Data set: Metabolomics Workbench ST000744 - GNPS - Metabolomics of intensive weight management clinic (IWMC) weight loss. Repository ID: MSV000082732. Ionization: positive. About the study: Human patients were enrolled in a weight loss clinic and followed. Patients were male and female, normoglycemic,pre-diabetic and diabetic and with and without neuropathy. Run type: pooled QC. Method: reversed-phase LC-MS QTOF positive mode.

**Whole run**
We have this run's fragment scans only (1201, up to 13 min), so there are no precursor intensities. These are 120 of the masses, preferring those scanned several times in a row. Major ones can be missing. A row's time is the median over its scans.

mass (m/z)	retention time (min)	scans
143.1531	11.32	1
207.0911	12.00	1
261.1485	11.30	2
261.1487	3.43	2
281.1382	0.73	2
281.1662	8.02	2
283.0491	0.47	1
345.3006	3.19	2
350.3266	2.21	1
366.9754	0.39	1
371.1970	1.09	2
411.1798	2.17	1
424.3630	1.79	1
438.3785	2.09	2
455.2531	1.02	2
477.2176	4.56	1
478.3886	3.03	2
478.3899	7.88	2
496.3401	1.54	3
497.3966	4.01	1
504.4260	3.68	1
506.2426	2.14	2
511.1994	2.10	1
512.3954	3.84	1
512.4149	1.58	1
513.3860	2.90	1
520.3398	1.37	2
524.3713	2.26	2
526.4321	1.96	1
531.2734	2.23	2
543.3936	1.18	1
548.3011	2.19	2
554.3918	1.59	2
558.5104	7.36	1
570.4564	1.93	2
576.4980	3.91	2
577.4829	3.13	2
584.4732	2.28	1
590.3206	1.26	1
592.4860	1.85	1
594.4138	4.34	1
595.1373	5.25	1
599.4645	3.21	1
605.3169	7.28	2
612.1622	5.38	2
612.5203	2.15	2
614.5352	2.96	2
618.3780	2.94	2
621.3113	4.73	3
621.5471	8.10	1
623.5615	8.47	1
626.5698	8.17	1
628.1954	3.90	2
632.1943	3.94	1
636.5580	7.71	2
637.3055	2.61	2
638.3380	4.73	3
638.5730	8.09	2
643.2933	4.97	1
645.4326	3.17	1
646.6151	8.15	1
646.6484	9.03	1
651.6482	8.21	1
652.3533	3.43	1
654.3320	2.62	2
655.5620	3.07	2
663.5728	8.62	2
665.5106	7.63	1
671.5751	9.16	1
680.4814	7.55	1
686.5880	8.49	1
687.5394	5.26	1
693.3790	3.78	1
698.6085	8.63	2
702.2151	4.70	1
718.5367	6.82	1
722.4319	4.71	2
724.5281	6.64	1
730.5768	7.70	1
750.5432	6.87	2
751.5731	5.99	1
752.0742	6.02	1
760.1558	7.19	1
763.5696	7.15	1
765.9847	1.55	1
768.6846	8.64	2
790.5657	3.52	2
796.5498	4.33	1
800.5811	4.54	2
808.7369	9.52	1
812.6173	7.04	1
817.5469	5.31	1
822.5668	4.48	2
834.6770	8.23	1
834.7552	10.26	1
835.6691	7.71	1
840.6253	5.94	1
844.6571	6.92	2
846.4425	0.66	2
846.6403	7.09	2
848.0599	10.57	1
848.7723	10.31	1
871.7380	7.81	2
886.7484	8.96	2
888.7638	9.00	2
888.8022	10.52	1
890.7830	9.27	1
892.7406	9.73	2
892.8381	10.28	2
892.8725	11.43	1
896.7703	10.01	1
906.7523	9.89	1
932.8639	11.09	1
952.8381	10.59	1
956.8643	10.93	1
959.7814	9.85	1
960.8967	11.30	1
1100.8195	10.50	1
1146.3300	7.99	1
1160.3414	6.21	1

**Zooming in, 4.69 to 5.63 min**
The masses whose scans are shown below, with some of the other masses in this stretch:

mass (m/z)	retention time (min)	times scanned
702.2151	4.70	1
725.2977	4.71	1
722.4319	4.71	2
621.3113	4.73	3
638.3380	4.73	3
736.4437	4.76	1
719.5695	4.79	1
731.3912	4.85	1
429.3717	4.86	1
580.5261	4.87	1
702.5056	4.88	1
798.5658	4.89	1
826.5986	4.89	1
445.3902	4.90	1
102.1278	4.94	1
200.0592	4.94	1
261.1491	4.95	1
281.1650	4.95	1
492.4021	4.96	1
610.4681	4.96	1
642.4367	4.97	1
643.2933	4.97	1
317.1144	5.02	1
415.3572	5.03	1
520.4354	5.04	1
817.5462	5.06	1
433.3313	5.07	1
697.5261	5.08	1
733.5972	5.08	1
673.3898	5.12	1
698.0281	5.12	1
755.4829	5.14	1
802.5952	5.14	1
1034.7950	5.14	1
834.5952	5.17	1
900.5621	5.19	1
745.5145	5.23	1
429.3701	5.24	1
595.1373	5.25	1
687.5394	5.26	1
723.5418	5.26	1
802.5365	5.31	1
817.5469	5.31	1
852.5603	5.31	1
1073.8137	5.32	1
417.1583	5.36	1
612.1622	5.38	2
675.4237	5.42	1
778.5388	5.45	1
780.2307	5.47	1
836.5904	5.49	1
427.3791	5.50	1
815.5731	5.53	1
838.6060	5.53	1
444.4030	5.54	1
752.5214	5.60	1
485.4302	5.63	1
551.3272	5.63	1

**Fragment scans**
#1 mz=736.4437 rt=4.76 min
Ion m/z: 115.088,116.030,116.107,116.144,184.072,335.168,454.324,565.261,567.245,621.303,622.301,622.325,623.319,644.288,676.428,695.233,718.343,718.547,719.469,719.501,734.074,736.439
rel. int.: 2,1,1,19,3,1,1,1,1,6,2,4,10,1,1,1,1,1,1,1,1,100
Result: Fragments with one fitting formula: 116.144 C7H18N+. Ranked ion formulas (unconfirmed): C43H62NO9+, score 0.12. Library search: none.

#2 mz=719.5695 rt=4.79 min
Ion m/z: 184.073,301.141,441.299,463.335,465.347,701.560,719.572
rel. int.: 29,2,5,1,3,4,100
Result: Ion C39H80N2O7P+, likely [M+H]+ of C39H79N2O7P; structure open. Estimated probability 0.95.
Peaks:
- 719.572 C39H80N2O7P+ precursor
- 701.560 C39H78N2O6P+ loss of H2O
- 465.347 C23H50N2O5P+
- 441.299 C21H46O7P+
- 184.073 C5H15NO4P+

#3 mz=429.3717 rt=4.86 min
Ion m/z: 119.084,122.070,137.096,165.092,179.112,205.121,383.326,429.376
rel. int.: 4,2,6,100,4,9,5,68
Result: Ion C29H49O2+, likely [M+H]+ of C29H48O2; structure open. Estimated probability 0.82. Likely class: Prenol lipids.
Possible structures for C29H48O2 [M+H]+ (probability):
- Cc1c(C)c2c(c(C)c1O)CCC(C)(C=CCC(C)CCCC(C)CCCC(C)C)O2 0.19
- Cc1c(C)c2c(c(C)c1O)CCC(C)(CCCC(C)CCCC(C)CCC1CC1C)O2 0.05
- C=C(C)C(CCC(C)CCCC(C)C)CCC1(C)CCc2c(C)c(O)c(C)c(C)c2O1 0.04
- CCCCCCCCCCCCCC=CCC1(C)CCc2c(C)c(O)c(C)c(C)c2O1 0.03
- other 0.69
Peaks:
- 429.376 C29H49O2+ precursor
- 205.121 C13H17O2+
- 165.092 C10H13O2+
- 137.096 C9H13O+

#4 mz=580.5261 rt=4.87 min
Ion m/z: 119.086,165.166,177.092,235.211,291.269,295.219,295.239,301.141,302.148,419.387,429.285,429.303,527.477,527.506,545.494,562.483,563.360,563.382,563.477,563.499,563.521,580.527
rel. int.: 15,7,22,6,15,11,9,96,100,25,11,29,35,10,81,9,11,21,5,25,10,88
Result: Losses from the precursor: NH3 to 563.499. Fragments with one fitting formula: 119.086 C9H11+. No formula scored well. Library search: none.

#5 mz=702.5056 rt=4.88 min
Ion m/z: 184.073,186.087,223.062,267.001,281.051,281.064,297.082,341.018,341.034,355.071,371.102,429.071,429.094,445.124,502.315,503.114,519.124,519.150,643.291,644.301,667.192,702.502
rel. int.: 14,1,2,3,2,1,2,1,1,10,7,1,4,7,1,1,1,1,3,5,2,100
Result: Level 3: PC 30:2 | C38H72NO8P | [M+H]+.
Peaks:
- 702.502 C38H73NO8P+ precursor
- 184.073 C5H15NO4P+

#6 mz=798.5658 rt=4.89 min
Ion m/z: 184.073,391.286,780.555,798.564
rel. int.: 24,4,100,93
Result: Ion C44H81NO9P+, likely [M+H]+ of C44H80NO9P; structure open. Estimated probability 0.91. Likely class: Glycerophospholipids.
Peaks:
- 798.564 C44H81NO9P+ precursor
- 780.555 C44H79NO8P+ loss of H2O
- 184.073 C5H15NO4P+

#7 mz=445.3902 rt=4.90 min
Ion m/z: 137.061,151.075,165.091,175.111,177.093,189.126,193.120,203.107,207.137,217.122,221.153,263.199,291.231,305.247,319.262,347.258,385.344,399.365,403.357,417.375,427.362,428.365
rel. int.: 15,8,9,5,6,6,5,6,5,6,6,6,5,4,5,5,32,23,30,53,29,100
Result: Losses from the precursor: NH3 to 428.365. Fragments with one fitting formula: 137.061 C8H9O2+. No formula scored well. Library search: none.

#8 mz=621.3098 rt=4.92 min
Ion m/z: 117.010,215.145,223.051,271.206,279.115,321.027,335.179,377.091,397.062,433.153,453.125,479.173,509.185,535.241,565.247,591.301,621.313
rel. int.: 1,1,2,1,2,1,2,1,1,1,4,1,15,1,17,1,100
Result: Tentative composition C33H51O7P2+. Estimated probability 0.62.
Possible structures for C33H50O7P2 [M+H]+ (probability):
- CC(C)(C)c1ccc(OP2OCC3(CO2)COP(=O)(Oc2ccc(C(C)(C)C)cc2C(C)(C)C)OC3)c(C(C)(C)C)c1 0.39
- other 0.61
Peaks:
- 621.313 C33H51O7P2+ precursor
- 591.301 C32H49O6P2+ loss of CH2O
- 565.247 C29H43O7P2+ loss of C4H8
- 509.185 C25H35O7P2+ loss of C8H16
- 453.125 C21H27O7P2+ loss of C12H24
- 433.153 C19H31O7P2+ loss of C14H20
- 397.062 C17H19O7P2+
- 377.091 C15H23O7P2+
- 321.027 C11H15O7P2+
- 271.206 C19H27O+

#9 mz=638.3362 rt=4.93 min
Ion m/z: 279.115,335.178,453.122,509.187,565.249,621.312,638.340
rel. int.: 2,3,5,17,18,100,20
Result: Tentative composition C33H54NO7P2+. Estimated probability 0.59.
Possible structures for C33H50O7P2 [M+NH4]+ (probability):
- CC(C)(C)c1ccc(OP2OCC3(CO2)COP(=O)(Oc2ccc(C(C)(C)C)cc2C(C)(C)C)OC3)c(C(C)(C)C)c1 0.39
- other 0.61
Peaks:
- 638.340 C33H54NO7P2+ precursor
- 621.312 C33H51O7P2+ loss of NH3
- 565.249 C29H43O7P2+ loss of C4H11N
- 509.187 C25H35O7P2+ loss of C8H19N
- 453.122 C21H27O7P2+ loss of C12H27N

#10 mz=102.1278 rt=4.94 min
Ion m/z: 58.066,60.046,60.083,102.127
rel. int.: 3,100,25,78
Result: Tentative composition C6H16N+.

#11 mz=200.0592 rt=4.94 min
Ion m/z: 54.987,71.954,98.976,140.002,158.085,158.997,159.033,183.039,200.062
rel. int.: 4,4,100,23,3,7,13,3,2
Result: Likely calcium adduct ion: CaC7H14NO3+. Estimated probability 0.58.

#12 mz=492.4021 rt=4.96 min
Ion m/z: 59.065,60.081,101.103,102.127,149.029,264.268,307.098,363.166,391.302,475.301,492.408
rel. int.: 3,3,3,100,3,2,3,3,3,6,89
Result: Tentative composition C30H54NO4+. A better scan would help confirm this. Estimated probability 0.70.

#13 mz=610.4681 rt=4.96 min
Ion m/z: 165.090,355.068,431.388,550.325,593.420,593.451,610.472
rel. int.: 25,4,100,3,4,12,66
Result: Ranked ion formulas (unconfirmed): C35H64NO7+, score 0.29. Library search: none.

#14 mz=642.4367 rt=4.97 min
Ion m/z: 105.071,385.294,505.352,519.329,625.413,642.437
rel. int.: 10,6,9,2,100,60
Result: Tentative composition C38H60NO7+. Estimated probability 0.51.
Possible structures for C38H56O7 [M+NH4]+ (probability):
- CCCCCCCCCCCCCCCC(=O)OCC(O)C1OC(c2ccc(C)cc2)OC2COC(c3ccc(C)cc3)OC21 (in silico) 0.10
- other 0.90
Peaks:
- 642.437 C38H60NO7+ precursor
- 625.413 C38H57O7+ loss of NH3
- 505.352 C30H49O6+ loss of C8H11NO
- 385.294 C22H41O5+
- 105.071 C8H9+

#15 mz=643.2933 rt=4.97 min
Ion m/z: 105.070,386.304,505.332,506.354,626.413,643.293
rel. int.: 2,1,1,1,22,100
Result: The ion is C33H50NaO7P2+. This ion alone may not settle the call.

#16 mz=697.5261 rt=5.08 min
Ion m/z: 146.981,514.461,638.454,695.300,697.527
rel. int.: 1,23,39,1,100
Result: Lipid SM 32:1;O2 (C37H75N2O6P, [M+Na]+); chains and positions are not fixed. Estimated probability 0.96.
Peaks:
- 697.527 C37H75N2NaO6P+ precursor
- 638.454 C34H66NNaO6P+ loss of C3H9N

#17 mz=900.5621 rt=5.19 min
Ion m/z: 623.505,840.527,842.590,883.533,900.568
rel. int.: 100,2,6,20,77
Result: PI 38:6, C47H79O13P, [M+NH4]+; phosphatidylinositol by its class-specific fragments.
Peaks:
- 900.568 C47H83NO13P+ precursor
- 883.533 C47H80O13P+ loss of NH3

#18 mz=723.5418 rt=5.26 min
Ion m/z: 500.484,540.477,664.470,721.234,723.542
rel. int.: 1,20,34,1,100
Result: Ion C39H77N2NaO6P+, likely [M+Na]+ of C39H77N2O6P; structure open. Estimated probability 0.97. Likely class: Sphingolipids.
Peaks:
- 723.542 C39H77N2NaO6P+ precursor
- 664.470 C36H68NNaO6P+ loss of C3H9N

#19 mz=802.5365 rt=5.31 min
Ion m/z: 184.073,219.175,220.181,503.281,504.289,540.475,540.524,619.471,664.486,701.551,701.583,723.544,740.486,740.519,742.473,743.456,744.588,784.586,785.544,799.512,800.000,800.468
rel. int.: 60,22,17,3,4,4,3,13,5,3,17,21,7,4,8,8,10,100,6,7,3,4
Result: Lipid: PC 38:8 (C46H76NO8P, [M+H]+).
Peaks:
- 504.289 C28H43NO5P+
- 219.175 C15H23O+
- 184.073 C5H15NO4P+

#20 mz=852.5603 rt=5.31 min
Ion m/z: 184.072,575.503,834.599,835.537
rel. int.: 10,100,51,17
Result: PI 34:2, C43H79O13P, [M+NH4]+; phosphatidylinositol by its class-specific fragments. Sum composition; the individual chains are not resolved.
Peaks:
- 835.537 C43H80O13P+ loss of NH3
- 575.503 C37H67O4+

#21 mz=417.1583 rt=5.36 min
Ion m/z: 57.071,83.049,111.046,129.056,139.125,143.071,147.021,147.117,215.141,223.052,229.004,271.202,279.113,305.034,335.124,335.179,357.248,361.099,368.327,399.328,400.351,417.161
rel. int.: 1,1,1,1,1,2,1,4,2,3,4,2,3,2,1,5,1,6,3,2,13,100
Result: Fragments with one fitting formula: 147.117 C11H15+, 143.071 C7H11O3+. No formula scored well. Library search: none.

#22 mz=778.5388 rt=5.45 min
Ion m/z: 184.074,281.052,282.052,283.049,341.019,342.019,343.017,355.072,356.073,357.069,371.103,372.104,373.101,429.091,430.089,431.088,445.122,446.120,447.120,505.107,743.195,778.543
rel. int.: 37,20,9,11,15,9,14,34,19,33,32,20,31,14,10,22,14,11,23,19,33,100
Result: phosphatidylcholine; PC 36:6; C44H76NO8P; [M+H]+.
Peaks:
- 778.543 C44H77NO8P+ precursor
- 371.103 C20H20O5P+
- 355.072 C19H16O5P+
- 283.049 C16H12O3P+
- 184.074 C5H15NO4P+

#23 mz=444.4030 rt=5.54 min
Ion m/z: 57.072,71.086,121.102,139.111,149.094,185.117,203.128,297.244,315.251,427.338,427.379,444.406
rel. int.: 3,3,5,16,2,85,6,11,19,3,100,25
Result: Ion C26H54NO4+, likely [M+NH4]+ of C26H50O4; structure open. Estimated probability 1.00. Likely class: Fatty Acyls.
Peaks:
- 444.406 C26H54NO4+ precursor
- 427.379 C26H51O4+ loss of NH3
- 315.251 C18H35O4+ loss of C8H19N
- 203.128 C10H19O4+
- 185.117 C10H17O3+
- 139.111 C9H15O+
- 121.102 C9H13+

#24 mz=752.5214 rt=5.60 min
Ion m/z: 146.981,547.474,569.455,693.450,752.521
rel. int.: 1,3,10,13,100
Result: Ion C40H76NNaO8P+, likely [M+Na]+ of C40H76NO8P; structure open. Estimated probability 0.98. Likely class: Glycerophospholipids.
Peaks:
- 752.521 C40H76NNaO8P+ precursor
- 693.450 C37H67NaO8P+ loss of C3H9N
- 146.981 C2H5NaO4P+

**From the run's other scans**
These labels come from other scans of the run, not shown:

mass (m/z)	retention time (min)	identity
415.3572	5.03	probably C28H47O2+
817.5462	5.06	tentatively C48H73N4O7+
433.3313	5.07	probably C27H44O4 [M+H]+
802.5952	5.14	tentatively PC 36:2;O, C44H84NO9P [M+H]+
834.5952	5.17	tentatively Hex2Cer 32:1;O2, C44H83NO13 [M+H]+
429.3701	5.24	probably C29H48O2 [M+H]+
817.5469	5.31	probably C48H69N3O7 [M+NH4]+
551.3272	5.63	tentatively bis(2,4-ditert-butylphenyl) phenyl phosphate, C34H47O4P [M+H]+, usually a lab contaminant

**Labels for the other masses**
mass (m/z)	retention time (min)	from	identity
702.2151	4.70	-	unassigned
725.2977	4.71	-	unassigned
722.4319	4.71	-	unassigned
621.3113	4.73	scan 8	tentatively C33H51O7P2+
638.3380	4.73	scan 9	tentatively C33H54NO7P2+
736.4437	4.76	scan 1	unassigned
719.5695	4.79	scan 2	probably C39H79N2O7P [M+H]+
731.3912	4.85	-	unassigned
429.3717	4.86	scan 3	probably C29H48O2 [M+H]+
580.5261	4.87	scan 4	unassigned
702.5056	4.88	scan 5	PC 30:2, C38H72NO8P [M+H]+
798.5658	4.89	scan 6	probably C44H80NO9P [M+H]+
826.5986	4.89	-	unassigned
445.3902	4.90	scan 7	unassigned
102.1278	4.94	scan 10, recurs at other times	tentatively C6H16N+ (perhaps background, or a peak's tail)
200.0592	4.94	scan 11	probably a calcium adduct ion
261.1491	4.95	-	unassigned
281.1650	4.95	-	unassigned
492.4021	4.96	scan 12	tentatively C30H54NO4+
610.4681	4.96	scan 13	unassigned
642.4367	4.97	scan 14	tentatively C38H60NO7+
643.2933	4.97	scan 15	probably C33H50NaO7P2+
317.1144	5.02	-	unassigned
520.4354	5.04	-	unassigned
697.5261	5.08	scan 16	SM 32:1;O2, C37H75N2O6P [M+Na]+
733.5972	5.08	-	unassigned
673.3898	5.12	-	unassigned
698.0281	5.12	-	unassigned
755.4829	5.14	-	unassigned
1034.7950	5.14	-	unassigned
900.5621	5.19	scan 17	PI 38:6, C47H79O13P [M+NH4]+
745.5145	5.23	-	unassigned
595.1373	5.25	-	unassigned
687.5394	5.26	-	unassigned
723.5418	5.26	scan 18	probably C39H77N2O6P [M+Na]+
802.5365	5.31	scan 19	PC 38:8, C46H76NO8P [M+H]+
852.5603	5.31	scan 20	PI 34:2, C43H79O13P [M+NH4]+
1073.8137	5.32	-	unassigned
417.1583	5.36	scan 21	unassigned
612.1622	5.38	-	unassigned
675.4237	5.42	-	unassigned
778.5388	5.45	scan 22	PC 36:6, C44H76NO8P [M+H]+
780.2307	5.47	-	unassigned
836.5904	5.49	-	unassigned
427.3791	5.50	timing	probably [M+H]+ of the molecule that gives 444.4030 (C26H50O4)
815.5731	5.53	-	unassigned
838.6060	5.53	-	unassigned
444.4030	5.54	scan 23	probably C26H50O4 [M+NH4]+
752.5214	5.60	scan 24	probably C40H76NO8P [M+Na]+
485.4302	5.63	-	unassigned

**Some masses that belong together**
- At 5.54 min, 2 masses probably come from one molecule, C26H50O4: 444.4030 [M+NH4]+ and 427.3791 [M+H]+.